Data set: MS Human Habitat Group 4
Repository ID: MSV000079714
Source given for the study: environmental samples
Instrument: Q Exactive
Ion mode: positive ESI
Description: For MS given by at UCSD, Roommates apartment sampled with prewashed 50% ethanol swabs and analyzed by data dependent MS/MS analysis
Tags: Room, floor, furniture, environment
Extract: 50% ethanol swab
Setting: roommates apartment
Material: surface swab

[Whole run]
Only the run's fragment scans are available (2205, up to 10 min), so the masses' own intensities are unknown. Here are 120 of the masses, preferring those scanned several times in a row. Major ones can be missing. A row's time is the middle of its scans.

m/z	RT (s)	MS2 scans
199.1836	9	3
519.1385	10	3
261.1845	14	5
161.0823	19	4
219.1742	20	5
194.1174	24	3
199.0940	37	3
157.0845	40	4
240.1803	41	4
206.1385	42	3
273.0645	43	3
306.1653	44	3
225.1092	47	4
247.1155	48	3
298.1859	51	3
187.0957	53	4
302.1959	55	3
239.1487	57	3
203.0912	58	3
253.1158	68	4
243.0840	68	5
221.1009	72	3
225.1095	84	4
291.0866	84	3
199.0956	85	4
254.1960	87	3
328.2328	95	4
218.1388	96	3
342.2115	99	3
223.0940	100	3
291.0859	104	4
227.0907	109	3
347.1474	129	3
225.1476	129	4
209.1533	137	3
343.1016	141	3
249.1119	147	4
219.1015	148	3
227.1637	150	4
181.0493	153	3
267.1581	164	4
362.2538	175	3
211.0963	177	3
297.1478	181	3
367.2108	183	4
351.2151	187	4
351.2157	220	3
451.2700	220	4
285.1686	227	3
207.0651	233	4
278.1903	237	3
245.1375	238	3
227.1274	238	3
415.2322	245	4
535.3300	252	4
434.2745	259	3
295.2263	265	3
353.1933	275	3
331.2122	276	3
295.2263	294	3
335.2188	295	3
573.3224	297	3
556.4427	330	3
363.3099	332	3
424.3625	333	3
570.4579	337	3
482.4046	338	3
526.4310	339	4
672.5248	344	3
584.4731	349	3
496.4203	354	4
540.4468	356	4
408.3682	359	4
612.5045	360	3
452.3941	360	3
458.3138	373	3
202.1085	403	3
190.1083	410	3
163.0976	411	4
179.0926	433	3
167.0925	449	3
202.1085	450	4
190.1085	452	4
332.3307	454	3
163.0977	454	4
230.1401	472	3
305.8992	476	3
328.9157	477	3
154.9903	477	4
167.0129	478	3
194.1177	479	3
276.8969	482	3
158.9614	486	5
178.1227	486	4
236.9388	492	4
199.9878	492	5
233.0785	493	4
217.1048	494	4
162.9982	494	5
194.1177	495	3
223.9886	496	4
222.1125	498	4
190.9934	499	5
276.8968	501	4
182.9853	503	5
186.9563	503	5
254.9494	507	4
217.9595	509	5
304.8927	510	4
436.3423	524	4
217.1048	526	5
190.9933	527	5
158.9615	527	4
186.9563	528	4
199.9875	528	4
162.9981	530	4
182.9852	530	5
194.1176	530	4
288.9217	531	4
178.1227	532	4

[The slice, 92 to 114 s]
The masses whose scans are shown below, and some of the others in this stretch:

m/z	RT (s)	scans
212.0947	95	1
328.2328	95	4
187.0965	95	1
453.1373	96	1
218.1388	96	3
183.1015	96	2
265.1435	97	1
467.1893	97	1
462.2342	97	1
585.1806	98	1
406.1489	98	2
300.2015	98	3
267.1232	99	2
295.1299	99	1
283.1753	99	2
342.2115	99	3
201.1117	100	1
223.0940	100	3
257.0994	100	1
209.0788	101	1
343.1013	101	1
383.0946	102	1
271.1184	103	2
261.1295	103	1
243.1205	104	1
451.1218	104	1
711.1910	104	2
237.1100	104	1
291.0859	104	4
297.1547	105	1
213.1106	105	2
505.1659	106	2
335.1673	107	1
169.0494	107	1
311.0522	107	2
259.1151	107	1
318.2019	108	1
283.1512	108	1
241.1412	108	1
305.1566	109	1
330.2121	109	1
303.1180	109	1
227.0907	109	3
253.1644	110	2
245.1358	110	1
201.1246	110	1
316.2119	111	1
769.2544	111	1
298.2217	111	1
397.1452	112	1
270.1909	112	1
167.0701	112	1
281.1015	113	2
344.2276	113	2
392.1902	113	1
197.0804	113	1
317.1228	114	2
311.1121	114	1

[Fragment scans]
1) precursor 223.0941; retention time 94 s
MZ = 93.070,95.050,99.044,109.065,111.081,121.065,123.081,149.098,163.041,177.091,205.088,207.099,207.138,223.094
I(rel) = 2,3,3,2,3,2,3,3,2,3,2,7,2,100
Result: Best ion formula, uncertain: C10H16NaO4+. A better scan would help confirm this.

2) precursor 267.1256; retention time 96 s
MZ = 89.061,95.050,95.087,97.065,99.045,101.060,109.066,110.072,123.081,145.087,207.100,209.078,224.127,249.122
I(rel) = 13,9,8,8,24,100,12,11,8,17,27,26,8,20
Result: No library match. Candidate ion formulas, none certain: C11H23O5S+, score 0.13. By mass alone: 123.081 C8H11O+, 109.066 C7H9O+, 101.060 C5H9O2+, 97.065 C6H9O+.

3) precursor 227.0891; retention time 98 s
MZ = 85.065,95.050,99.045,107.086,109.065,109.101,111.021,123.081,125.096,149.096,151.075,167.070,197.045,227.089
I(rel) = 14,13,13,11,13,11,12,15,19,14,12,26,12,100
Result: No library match. No formula scored well. By mass alone: 99.045 C5H7O2+, 85.065 C5H9O+.

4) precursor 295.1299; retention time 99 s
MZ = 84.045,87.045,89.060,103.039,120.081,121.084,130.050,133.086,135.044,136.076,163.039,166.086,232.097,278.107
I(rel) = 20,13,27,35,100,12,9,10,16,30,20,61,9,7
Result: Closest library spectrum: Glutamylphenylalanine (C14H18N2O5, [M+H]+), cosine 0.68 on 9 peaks; too weak to name it. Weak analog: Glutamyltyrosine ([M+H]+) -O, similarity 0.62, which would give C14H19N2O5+. Candidate ion formulas, none certain: C14H19N2O5+, score 0.48. By mass alone: 130.050 C5H8NO3+, 120.081 C8H10N+, 103.039 C4H7O3+, 89.060 C4H9O2+, 87.045 C4H7O2+, 84.045 C4H6NO+.

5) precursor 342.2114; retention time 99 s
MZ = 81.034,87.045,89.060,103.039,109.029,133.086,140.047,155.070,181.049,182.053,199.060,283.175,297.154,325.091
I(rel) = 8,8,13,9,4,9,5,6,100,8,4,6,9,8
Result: Best ion formula, uncertain: C14H32NO8+.
Peak formulas, by exact mass:
- m/z 297.154 C12H25O8+ (C2H7N lost)
- m/z 283.175 C12H27O7+ (C2H5NO lost)
- m/z 181.049 C9H9O4+
- m/z 155.070 C8H11O3+
- m/z 103.039 C4H7O3+
- m/z 89.060 C4H9O2+
- m/z 87.045 C4H7O2+
- m/z 81.034 C5H5O+

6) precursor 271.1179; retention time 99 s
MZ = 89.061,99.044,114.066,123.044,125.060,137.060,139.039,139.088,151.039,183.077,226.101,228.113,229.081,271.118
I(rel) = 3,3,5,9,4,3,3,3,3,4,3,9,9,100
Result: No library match. No formula scored well. Neutral losses: HNCO to 228.113, C6H10O4 to 125.060. By mass alone: 125.060 C7H9O2+, 123.044 C7H7O2+, 114.066 C4H8N3O+, 99.044 C5H7O2+.

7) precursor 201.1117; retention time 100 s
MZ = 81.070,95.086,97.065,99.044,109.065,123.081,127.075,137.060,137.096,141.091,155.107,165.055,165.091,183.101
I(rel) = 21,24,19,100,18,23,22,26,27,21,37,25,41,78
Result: Ion C10H17O4+, likely [M+H]+ of C10H16O4; structure open.
Peak formulas, by exact mass:
- m/z 183.101 C10H15O3+ (H2O lost)
- m/z 165.091 C10H13O2+ (2 H2O lost)
- m/z 155.107 C9H15O2+ (CH2O2 lost)
- m/z 141.091 C8H13O2+ (C2H4O2 lost)
- m/z 137.096 C9H13O+ (CH2O2 + H2O lost)
- m/z 137.060 C8H9O2+
- m/z 127.075 C7H11O2+ (C3H6O2 lost)
- m/z 123.081 C8H11O+ (C2H6O3 lost)
- m/z 109.065 C7H9O+ (C3H8O3 lost)
- m/z 99.044 C5H7O2+
- m/z 97.065 C6H9O+
- m/z 95.086 C7H11+
- m/z 81.070 C6H9+
Candidates for C10H16O4 [M+H]+, with the chance of each:
- 6,9-dioxo-decanoic acid, CC(=O)CCC(=O)CCCCC(=O)O: 0.31
- none of these: 0.69

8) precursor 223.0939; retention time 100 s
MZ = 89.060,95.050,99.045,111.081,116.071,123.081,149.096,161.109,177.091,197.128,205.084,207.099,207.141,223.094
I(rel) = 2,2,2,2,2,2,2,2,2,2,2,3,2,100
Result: Appears at about the same time as scan 7, and the two masses fit one molecule, C10H16O4, as [M+H]+ there and [M+Na]+ here. That would make the ion C10H16NaO4+.

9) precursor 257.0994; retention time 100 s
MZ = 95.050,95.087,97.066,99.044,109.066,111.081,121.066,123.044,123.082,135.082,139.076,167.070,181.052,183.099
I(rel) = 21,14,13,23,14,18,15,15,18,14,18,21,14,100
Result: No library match. No formula scored well. Neutral losses: C2H2O3 to 183.099. By mass alone: 121.066 C8H9O+, 111.081 C7H11O+, 99.044 C5H7O2+, 95.050 C6H7O+.

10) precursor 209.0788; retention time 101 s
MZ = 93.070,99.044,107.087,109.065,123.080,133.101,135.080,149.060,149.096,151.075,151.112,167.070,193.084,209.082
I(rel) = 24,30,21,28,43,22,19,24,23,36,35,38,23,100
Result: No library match. No formula scored well. By mass alone: 123.080 C8H11O+, 109.065 C7H9O+, 99.044 C5H7O2+, 93.070 C7H9+.

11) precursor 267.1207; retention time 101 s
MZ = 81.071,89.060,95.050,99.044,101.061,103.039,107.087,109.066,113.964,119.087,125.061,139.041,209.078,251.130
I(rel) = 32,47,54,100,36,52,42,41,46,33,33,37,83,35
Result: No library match. No formula scored well. By mass alone: 103.039 C4H7O3+, 99.044 C5H7O2+, 95.050 C6H7O+, 89.060 C4H9O2+.

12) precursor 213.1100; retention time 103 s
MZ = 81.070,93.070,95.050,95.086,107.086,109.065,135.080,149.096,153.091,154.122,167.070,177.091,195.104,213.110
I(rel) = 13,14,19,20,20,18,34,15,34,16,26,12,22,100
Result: Best ion formula, uncertain: C9H18NaO4+. The call may need more than this one scan.
Peak formulas, by exact mass:
- m/z 213.110 precursor
- m/z 153.091 C9H13O2+
- m/z 135.080 C9H11O+
- m/z 109.065 C7H9O+
- m/z 107.086 C8H11+
- m/z 95.086 C7H11+
- m/z 95.050 C6H7O+
- m/z 93.070 C7H9+
- m/z 81.070 C6H9+

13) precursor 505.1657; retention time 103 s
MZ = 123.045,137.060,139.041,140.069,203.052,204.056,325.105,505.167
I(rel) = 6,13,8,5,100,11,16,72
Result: Tentatively Hovetrichoside A, COc1cc(C(CO)C(OC2OC(CO)C(O)C(O)C2O)c2ccc(O)c(OC)c2)ccc1O or a related isomer (C23H30O11, [M+Na]+). Class: Stilbenes.
Peak formulas, by exact mass:
- m/z 505.167 precursor
- m/z 325.105 C17H18NaO5+
- m/z 203.052 C6H12NaO6+
- m/z 137.060 C8H9O2+

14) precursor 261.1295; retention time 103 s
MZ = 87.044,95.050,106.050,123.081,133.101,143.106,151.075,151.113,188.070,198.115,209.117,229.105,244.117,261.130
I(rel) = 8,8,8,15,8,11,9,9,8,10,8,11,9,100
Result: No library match. No formula scored well. Neutral losses: CH4O to 229.105. By mass alone: 123.081 C8H11O+, 95.050 C6H7O+.

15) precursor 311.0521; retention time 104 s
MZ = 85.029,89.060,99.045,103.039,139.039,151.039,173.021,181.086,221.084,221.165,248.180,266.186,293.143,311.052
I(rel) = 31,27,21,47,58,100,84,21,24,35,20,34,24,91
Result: Composition C15H12NaO6+; not identified further. This ion alone may not settle the call.

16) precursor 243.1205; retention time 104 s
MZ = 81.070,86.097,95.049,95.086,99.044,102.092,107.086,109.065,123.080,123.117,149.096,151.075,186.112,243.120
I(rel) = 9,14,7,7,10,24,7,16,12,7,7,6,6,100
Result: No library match. No formula scored well. By mass alone: 107.086 C8H11+, 102.092 C5H12NO+, 86.097 C5H12N+, 81.070 C6H9+.

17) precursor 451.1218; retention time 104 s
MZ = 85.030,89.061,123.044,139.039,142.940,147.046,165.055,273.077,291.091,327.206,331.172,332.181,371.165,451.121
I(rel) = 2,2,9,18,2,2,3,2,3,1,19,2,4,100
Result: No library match. No formula scored well. Neutral losses: SO3 to 371.165. By mass alone: 123.044 C7H7O2+.

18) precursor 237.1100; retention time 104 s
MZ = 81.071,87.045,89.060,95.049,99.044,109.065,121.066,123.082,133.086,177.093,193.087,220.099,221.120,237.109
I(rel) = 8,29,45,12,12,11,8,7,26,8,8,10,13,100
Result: Ion C11H18NaO4+, likely [M+Na]+ of C11H18O4; structure open.

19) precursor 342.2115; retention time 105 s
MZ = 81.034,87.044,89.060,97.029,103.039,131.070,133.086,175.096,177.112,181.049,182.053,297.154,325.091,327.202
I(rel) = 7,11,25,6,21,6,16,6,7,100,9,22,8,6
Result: Best ion formula, uncertain: C14H32NO8+.
Peak formulas, by exact mass:
- m/z 297.154 C12H25O8+ (C2H7N lost)
- m/z 181.049 C9H9O4+
- m/z 177.112 C8H17O4+
- m/z 175.096 C8H15O4+
- m/z 131.070 C6H11O3+
- m/z 103.039 C4H7O3+
- m/z 97.029 C5H5O2+
- m/z 89.060 C4H9O2+
- m/z 87.044 C4H7O2+
- m/z 81.034 C5H5O+

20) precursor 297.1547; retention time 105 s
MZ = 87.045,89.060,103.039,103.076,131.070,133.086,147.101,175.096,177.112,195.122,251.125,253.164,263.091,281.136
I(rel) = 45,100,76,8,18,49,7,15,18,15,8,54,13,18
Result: Likely magnesium adduct ion: MgC17H23NO2+.

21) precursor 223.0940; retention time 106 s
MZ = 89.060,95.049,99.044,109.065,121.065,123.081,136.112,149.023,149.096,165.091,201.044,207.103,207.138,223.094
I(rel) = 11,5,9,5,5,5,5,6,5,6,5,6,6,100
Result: Appears at about the same time as scan 7, and the two masses fit one molecule, C10H16O4, as [M+H]+ there and [M+Na]+ here. The ion is then C10H16NaO4+.
Peak formulas, by exact mass:
- m/z 223.094 precursor
- m/z 165.091 C10H13O2+
- m/z 149.096 C10H13O+
- m/z 123.081 C8H11O+
- m/z 121.065 C8H9O+
- m/z 109.065 C7H9O+
- m/z 99.044 C5H7O2+
- m/z 95.049 C6H7O+
- m/z 89.060 C4H9O2+

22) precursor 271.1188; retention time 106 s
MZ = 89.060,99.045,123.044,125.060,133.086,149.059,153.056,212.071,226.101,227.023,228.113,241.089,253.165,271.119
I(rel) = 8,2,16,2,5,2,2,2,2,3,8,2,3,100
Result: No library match. No formula scored well. Neutral losses: HNCO to 228.113. By mass alone: 125.060 C7H9O2+, 123.044 C7H7O2+, 99.045 C5H7O2+, 89.060 C4H9O2+.

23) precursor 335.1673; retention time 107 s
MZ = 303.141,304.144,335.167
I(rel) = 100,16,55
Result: Best ion formula, uncertain: C13H28NaO8+. This ion alone may not settle the call.
Peak formulas, by exact mass:
- m/z 335.167 precursor
- m/z 303.141 C12H24NaO7+ (CH4O lost)

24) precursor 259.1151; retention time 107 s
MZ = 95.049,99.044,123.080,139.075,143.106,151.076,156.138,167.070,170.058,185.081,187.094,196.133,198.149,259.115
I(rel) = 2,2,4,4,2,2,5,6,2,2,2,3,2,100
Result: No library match. No formula scored well. By mass alone: 95.049 C6H7O+.

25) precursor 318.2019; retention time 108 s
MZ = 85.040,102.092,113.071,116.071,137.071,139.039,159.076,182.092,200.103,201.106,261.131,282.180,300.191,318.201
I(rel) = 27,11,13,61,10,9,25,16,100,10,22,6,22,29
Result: Best ion formula, uncertain: C14H28N3O5+.
Peak formulas, by exact mass:
- m/z 318.201 precursor
- m/z 300.191 C14H26N3O4+ (H2O lost)
- m/z 282.180 C14H24N3O3+ (2 H2O lost)
- m/z 200.103 C8H14N3O3+
- m/z 159.076 C6H11N2O3+
- m/z 139.039 C7H7O3+
- m/z 137.071 C7H9N2O+
- m/z 116.071 C5H10NO2+
- m/z 113.071 C5H9N2O+
- m/z 102.092 C5H12NO+
- m/z 85.040 C3H5N2O+

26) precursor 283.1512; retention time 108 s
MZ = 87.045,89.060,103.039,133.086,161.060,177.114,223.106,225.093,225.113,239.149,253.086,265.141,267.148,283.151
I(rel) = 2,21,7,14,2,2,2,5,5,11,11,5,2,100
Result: Best ion formula, uncertain: C13H24NaO5+. A better scan would help confirm this.
Peak formulas, by exact mass:
- m/z 283.151 precursor
- m/z 265.141 C13H22NaO4+ (H2O lost)
- m/z 103.039 C4H7O3+
- m/z 89.060 C4H9O2+
- m/z 87.045 C4H7O2+

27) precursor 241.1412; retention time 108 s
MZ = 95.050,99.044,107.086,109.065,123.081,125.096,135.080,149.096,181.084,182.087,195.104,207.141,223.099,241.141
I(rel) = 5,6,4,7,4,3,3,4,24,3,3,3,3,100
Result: Best ion formula, uncertain: C11H22NaO4+.
Peak formulas, by exact mass:
- m/z 241.141 precursor
- m/z 181.084 C8H14NaO3+ (C3H8O lost)
- m/z 149.096 C10H13O+
- m/z 135.080 C9H11O+
- m/z 123.081 C8H11O+
- m/z 109.065 C7H9O+
- m/z 107.086 C8H11+
- m/z 99.044 C5H7O2+
- m/z 95.050 C6H7O+

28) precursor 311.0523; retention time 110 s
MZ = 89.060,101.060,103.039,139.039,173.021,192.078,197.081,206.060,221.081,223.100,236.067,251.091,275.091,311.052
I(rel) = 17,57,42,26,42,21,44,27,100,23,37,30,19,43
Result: Best ion formula, uncertain: C15H12NaO6+. This ion alone may not settle the call.

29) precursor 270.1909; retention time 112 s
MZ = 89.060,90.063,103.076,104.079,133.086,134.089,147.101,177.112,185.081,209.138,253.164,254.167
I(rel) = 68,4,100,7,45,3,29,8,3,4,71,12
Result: Best structure, with high confidence: 2,5,8,11,14-Pentaoxahexadecan-16-ol, COCCOCCOCCOCCOCCO (C11H24O6, [M+NH4]+). Class: Organooxygen compounds.
Peak formulas, by exact mass:
- m/z 253.164 C11H25O6+ (NH3 lost)
- m/z 209.138 C9H21O5+ (C2H7NO lost)
- m/z 177.112 C8H17O4+
- m/z 147.101 C7H15O3+ from *CCOCCOCCOC
- m/z 103.076 C5H11O2+ from *CCOCCOC
- m/z 89.060 C4H9O2+
Candidates for C11H24O6 [M+NH4]+, with the chance of each:
- 2,5,8,11,14-Pentaoxahexadecan-16-ol, COCCOCCOCCOCCOCCO: 0.94
- none of these: 0.06

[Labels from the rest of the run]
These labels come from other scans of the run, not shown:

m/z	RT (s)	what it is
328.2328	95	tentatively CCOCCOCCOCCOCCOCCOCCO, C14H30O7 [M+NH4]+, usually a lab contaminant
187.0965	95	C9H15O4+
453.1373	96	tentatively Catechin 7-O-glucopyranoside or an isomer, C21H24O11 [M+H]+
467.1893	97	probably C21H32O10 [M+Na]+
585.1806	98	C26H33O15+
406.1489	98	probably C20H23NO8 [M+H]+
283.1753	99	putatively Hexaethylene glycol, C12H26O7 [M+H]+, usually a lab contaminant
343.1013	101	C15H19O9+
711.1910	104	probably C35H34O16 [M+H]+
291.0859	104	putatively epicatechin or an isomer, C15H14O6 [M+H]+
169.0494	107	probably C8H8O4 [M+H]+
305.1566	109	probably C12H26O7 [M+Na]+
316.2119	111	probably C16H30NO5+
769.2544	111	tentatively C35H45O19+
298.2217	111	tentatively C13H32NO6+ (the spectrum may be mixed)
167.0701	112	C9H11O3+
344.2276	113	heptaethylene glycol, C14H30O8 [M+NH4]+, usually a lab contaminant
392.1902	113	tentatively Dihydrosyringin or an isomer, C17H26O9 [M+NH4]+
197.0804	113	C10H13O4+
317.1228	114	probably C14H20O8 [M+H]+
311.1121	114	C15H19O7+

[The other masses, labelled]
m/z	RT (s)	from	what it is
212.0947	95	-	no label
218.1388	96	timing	probably [M+NH4]+ of the molecule that gives 201.1117 (C10H16O4)
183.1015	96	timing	probably [M+H-H2O]+ of the molecule that gives 201.1117 (C10H16O4)
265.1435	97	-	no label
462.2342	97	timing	probably [M+NH4]+ of the molecule that gives 467.1893 (C21H32O10)
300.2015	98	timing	probably [M+NH4]+ of the molecule that gives 283.1753 (putatively Hexaethylene glycol), usually a lab contaminant
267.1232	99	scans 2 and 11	no label
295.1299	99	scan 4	no label
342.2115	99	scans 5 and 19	tentatively C14H32NO8+
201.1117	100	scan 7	probably C10H16O4 [M+H]+
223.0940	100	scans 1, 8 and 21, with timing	probably [M+Na]+ of the molecule that gives 201.1117 (C10H16O4)
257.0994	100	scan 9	no label
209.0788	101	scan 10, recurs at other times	no label (perhaps background, or a peak's tail)
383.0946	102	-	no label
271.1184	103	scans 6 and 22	no label
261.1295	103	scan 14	no label
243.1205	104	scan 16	no label
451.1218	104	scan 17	no label
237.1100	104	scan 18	probably C11H18O4 [M+Na]+
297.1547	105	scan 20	probably a magnesium adduct ion
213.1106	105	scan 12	tentatively C9H18NaO4+
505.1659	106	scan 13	tentatively Hovetrichoside A or an isomer, C23H30O11 [M+Na]+
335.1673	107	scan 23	tentatively C13H28NaO8+
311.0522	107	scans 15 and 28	probably C15H12NaO6+
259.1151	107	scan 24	no label
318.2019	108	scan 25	tentatively C14H28N3O5+
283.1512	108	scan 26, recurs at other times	tentatively C13H24NaO5+ (perhaps background, or a peak's tail)
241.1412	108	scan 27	tentatively C11H22NaO4+
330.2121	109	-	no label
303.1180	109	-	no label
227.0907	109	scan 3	no label
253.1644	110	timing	probably [M+H]+ of the molecule that gives 270.1909 (2,5,8,11,14-Pentaoxahexadecan-16-ol), usually a lab contaminant
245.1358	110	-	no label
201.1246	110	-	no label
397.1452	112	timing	probably [M+Na]+ of the molecule that gives 392.1902 (tentatively Dihydrosyringin or an isomer)
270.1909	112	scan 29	2,5,8,11,14-Pentaoxahexadecan-16-ol, C11H24O6 [M+NH4]+, usually a lab contaminant
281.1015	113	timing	probably [M+H-2H2O]+ of the molecule that gives 317.1228 (C14H20O8)

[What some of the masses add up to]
- At 97 s, 2 masses probably come from one molecule, C21H32O10: 467.1893 [M+Na]+ and 462.2342 [M+NH4]+.
- At 99 s, 2 masses probably come from one molecule, putatively Hexaethylene glycol (C12H26O7), usually a lab contaminant: 283.1753 [M+H]+ and 300.2015 [M+NH4]+.
- At 100 s, 4 masses probably come from one molecule, C10H16O4: 201.1117 [M+H]+, 223.0940 [M+Na]+, 218.1388 [M+NH4]+ and 183.1015 [M+H-H2O]+.
- At 112 s, 2 masses probably come from one molecule, 2,5,8,11,14-Pentaoxahexadecan-16-ol (C11H24O6), usually a lab contaminant: 270.1909 [M+NH4]+ and 253.1644 [M+H]+.
- At 113 s, 2 masses probably come from one molecule, tentatively Dihydrosyringin or an isomer (C17H26O9): 392.1902 [M+NH4]+ and 397.1452 [M+Na]+.
- At 114 s, 2 masses probably come from one molecule, C14H20O8: 317.1228 [M+H]+ and 281.1015 [M+H-2H2O]+.